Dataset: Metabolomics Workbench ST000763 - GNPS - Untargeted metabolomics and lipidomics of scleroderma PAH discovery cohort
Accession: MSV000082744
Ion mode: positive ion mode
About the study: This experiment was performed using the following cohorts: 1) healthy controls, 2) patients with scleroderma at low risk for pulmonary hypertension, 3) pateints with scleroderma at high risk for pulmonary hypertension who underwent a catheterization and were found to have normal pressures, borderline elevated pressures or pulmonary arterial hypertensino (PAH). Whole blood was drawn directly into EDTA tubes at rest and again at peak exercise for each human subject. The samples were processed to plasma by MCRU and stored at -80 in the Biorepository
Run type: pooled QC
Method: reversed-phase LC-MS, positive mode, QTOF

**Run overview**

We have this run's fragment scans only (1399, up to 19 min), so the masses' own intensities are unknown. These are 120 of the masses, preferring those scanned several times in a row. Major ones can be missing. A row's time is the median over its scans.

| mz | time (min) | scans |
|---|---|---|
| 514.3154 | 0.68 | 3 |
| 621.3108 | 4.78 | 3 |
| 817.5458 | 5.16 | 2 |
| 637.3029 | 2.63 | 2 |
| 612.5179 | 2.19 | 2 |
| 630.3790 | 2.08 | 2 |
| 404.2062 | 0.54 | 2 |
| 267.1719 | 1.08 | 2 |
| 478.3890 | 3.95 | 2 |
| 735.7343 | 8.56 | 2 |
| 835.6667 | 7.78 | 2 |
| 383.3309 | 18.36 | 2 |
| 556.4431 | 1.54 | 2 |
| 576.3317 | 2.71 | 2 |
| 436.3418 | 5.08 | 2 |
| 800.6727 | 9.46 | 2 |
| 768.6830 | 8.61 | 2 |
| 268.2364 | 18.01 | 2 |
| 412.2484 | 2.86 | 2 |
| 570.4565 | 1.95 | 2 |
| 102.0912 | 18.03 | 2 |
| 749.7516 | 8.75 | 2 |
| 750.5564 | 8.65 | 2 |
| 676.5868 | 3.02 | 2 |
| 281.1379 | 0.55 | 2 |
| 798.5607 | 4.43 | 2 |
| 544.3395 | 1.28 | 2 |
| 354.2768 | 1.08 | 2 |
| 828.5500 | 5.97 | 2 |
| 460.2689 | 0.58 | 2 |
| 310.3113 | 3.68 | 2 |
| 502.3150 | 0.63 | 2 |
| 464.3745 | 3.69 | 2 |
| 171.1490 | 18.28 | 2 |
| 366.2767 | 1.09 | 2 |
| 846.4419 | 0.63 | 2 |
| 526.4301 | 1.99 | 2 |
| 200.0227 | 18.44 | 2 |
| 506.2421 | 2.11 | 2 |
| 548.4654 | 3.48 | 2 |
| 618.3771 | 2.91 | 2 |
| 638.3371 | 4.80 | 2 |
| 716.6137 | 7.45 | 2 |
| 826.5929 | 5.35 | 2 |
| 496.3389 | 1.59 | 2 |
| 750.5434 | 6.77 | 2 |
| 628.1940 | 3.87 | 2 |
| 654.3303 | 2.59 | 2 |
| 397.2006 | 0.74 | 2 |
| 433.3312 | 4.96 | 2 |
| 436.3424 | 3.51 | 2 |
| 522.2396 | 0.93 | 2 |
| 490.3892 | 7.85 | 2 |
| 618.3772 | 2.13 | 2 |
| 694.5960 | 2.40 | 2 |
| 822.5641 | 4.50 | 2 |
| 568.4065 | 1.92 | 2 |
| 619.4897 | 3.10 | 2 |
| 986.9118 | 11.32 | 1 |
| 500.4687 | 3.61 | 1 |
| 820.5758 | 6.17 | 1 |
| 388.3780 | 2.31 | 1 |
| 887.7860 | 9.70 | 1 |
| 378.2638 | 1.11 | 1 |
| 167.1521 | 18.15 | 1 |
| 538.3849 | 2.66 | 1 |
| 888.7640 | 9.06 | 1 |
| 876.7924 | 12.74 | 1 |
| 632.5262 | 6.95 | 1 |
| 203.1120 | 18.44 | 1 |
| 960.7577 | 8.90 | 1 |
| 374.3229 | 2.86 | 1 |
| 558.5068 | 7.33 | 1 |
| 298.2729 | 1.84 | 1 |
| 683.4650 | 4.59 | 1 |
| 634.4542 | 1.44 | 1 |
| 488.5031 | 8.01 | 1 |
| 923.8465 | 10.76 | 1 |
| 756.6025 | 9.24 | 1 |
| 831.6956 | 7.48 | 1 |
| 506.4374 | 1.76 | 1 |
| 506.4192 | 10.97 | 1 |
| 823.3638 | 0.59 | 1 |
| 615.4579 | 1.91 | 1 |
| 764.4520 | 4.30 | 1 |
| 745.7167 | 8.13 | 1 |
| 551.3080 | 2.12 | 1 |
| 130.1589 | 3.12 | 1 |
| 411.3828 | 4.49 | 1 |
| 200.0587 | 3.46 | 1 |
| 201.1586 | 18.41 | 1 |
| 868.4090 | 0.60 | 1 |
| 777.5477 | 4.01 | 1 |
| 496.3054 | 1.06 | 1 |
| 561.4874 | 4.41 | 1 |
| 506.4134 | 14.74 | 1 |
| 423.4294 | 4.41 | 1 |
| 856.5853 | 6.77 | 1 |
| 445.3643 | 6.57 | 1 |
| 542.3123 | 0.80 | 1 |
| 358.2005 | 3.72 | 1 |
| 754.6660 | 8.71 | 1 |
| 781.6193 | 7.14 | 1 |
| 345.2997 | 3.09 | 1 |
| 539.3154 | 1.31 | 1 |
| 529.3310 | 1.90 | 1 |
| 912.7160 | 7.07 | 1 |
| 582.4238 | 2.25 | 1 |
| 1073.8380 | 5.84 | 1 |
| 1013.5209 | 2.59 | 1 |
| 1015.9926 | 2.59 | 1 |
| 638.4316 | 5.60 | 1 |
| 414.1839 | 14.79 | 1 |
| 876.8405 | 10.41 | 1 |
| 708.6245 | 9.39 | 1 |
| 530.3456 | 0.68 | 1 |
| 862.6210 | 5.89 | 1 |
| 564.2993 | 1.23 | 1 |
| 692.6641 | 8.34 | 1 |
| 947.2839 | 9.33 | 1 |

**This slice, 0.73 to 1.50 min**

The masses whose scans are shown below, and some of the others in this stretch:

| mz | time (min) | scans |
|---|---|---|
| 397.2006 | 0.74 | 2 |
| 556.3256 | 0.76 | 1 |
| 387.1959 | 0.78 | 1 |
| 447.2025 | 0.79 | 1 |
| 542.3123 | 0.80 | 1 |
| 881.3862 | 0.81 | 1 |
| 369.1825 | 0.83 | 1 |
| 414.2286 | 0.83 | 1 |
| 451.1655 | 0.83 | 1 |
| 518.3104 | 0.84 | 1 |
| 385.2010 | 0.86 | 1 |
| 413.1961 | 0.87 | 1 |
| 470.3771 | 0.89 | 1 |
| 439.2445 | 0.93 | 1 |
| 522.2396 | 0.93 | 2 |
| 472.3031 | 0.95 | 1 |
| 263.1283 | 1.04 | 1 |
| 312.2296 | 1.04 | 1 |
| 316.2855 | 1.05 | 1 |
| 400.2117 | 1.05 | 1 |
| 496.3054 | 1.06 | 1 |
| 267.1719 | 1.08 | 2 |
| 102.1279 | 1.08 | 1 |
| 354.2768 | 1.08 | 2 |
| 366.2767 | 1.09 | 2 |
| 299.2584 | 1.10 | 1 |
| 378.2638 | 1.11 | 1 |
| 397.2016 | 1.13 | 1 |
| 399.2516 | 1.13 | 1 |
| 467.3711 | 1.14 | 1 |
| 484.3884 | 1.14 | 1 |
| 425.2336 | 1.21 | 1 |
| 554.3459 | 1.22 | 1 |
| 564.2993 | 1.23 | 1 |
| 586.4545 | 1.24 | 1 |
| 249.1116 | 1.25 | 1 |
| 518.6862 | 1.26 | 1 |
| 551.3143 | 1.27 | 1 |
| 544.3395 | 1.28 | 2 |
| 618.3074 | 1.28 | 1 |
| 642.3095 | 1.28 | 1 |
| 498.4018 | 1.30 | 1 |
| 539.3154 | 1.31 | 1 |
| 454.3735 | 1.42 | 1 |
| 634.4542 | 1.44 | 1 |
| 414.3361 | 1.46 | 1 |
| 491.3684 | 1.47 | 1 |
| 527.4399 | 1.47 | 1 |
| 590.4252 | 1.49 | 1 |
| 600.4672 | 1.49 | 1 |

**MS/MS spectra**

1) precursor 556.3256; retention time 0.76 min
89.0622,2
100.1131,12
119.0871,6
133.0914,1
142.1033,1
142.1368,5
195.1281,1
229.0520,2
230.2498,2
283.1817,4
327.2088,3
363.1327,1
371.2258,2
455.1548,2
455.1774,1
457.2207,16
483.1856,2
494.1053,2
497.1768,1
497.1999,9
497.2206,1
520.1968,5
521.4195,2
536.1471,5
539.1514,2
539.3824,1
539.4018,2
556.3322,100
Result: Small ions: 100.1131 C6H14N+.

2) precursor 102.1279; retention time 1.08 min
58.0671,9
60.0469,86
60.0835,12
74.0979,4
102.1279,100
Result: Best ion formula, uncertain: C6H16N+.

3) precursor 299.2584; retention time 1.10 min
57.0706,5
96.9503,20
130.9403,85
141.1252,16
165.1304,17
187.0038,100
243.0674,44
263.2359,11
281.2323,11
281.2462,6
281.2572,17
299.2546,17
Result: Best ion formula, uncertain: C18H35O3+. This scan alone may not settle the call. Much of the strong signal is not assigned to this ion.

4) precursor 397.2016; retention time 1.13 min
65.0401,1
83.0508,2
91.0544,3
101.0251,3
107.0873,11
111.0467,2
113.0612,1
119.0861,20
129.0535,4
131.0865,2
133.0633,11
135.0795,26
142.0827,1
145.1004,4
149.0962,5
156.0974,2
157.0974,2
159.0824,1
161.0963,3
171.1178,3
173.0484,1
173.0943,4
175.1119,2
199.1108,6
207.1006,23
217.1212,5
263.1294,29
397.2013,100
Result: Best ion formula, uncertain: C24H29O5+. This scan alone may not settle the call.

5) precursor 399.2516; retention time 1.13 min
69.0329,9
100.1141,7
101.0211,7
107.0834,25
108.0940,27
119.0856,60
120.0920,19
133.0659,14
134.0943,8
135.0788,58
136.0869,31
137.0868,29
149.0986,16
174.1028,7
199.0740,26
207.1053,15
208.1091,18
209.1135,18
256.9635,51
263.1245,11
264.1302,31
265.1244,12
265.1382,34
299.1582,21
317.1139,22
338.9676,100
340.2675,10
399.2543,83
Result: Best ion formula, uncertain: C18H40O7P+. This scan alone may not settle the call.

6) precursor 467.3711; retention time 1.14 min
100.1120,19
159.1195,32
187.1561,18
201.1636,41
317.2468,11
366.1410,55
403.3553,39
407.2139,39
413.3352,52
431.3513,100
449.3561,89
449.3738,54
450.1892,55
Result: Mass differences fit 2 H2O to 431.3513, CH2O2 + H2O to 403.3553. Small ions: 100.1120 C6H14N+.

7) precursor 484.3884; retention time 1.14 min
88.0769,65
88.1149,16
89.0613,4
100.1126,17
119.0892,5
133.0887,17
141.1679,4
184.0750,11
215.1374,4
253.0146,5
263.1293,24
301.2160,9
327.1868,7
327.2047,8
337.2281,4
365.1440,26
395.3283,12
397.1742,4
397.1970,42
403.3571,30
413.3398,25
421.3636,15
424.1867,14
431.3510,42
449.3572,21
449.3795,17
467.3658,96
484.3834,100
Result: Mass differences fit NH3 to 467.3658. Formula candidates: C30H50N3O2+ 0.83. Assuming C30H50N3O2+: peaks explained: 467.3658 C30H47N2O2+, 449.3572 C30H45N2O+, 403.3571 C27H47O2+, 100.1126 C6H14N+, 88.0769 C4H10NO+.

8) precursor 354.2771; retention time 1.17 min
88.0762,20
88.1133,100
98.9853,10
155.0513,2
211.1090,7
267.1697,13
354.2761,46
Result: Small ions: 88.1133 C5H14N+, 88.0762 C4H10NO+. Formula candidates: C24H36NO+ 0.21.

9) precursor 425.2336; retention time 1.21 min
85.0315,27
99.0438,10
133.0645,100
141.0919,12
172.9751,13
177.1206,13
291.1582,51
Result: Best ion formula, uncertain: C26H33O5+. This scan alone may not settle the call.
Peak assignments:
99.0438 = C5H7O2+
133.0645 = C9H9O+
141.0919 = C8H13O2+

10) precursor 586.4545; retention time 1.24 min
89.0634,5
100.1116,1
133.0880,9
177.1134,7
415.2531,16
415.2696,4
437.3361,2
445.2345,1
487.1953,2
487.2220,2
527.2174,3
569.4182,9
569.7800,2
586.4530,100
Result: Best ion formula, uncertain: C29H64NO10+. This scan alone may not settle the call.

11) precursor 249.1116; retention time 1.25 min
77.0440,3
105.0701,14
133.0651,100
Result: Likely formula C14H16O4 ([M+H]+, ion C14H17O4+).
Peak assignments:
105.0701 = C8H9+
133.0651 = C9H9O+

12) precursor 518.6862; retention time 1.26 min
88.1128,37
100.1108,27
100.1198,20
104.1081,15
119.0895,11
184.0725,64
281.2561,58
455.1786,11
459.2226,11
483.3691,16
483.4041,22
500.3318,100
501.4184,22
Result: Small ions: 104.1081 C5H14NO+, 88.1128 C5H14N+.

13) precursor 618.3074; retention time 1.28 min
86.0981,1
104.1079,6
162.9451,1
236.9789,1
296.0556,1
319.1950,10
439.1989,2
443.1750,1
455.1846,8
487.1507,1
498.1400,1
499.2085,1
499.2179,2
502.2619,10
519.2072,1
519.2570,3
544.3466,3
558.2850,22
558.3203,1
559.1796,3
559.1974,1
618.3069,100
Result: Small ions: 104.1079 C5H14NO+. Formula candidates: C36H44NO8+ 0.22.

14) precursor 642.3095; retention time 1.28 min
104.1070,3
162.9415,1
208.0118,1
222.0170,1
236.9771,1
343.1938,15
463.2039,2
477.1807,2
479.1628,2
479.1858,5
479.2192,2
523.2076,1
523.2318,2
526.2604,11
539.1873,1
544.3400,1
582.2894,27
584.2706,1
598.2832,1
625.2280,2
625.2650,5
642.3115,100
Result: Mass differences fit C2H4O2 to 582.2894. Small ions: 104.1070 C5H14NO+.

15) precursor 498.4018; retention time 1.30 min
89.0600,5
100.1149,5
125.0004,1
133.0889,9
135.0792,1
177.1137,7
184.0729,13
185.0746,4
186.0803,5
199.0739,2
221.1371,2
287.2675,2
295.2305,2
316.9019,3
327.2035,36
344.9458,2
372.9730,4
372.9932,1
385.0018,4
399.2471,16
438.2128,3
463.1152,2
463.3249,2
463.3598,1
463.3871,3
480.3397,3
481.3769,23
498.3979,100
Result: Mass differences fit NH3 to 481.3769. Small ions: 89.0600 C4H9O2+.

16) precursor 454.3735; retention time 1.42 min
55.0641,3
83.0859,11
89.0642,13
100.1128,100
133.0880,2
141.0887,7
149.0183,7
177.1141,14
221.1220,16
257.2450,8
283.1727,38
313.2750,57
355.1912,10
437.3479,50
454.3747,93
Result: Best ion formula, uncertain: C23H52NO7+. This scan alone may not settle the call.
Peak assignments:
83.0859 = C6H11+
437.3479 = C23H49O7+
454.3747 = C23H52NO7+ (precursor)

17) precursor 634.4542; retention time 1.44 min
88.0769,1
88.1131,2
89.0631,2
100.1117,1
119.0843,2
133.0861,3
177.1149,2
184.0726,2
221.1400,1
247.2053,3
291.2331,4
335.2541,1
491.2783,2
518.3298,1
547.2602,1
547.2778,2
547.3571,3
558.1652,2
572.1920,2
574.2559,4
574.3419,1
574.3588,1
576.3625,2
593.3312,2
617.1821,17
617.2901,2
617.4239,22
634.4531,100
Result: Ion formula C33H64NO10+; adduct and structure open. This scan alone may not settle the call.

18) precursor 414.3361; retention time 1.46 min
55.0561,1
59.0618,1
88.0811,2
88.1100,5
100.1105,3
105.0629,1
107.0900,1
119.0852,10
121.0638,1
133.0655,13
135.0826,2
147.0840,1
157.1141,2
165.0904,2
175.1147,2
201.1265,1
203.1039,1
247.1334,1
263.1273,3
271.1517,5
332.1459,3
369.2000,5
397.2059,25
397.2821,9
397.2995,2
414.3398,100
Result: Best ion formula, uncertain: C27H44NO2+.

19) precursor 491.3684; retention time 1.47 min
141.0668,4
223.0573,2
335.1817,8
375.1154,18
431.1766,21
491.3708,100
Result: Best ion formula, uncertain: C28H52NaO5+. This ion alone may not settle the call.

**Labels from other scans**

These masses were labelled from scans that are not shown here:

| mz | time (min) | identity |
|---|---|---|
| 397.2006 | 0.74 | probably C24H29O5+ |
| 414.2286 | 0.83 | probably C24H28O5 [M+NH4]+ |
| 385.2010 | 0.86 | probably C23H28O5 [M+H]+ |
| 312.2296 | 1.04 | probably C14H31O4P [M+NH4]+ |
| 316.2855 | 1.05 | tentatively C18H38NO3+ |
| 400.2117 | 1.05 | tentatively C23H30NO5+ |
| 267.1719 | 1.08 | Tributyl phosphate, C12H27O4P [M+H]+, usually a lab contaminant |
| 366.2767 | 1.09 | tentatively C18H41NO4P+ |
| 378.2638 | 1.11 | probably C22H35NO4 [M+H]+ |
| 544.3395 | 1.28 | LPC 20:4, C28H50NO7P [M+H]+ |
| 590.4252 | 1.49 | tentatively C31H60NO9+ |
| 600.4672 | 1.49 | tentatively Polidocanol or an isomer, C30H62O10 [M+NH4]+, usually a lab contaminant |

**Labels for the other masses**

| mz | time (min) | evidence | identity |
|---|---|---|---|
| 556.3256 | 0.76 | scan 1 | no label |
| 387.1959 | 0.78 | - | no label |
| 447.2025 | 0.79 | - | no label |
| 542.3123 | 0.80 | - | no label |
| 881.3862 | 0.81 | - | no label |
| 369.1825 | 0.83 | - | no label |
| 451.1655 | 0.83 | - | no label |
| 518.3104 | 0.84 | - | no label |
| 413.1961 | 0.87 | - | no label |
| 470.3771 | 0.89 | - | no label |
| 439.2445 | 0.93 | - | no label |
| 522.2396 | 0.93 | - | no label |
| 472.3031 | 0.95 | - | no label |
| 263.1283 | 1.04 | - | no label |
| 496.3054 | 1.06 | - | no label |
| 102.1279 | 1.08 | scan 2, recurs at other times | tentatively C6H16N+ (perhaps background, or a peak's tail) |
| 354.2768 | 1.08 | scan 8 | no label |
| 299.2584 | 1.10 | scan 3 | tentatively C18H35O3+ (the spectrum may be mixed) |
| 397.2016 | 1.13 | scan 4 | tentatively C24H29O5+ |
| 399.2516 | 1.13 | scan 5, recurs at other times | tentatively C18H40O7P+ (perhaps background, or a peak's tail) |
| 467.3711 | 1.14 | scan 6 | no label |
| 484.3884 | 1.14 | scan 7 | no label |
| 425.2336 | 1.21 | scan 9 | tentatively C26H33O5+ |
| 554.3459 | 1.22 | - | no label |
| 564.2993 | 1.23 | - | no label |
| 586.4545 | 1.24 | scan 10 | tentatively C29H64NO10+ |
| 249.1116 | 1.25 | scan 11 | probably C14H16O4 [M+H]+ |
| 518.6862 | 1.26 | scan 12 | no label |
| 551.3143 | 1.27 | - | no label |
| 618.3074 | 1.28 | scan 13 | no label |
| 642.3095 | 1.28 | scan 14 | no label |
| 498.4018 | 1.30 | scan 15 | no label |
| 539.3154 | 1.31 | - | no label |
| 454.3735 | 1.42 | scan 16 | tentatively C23H52NO7+ |
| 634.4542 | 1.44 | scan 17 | probably C33H64NO10+ |
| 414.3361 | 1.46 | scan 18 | tentatively C27H44NO2+ |
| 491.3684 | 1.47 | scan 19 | tentatively C28H52NaO5+ |
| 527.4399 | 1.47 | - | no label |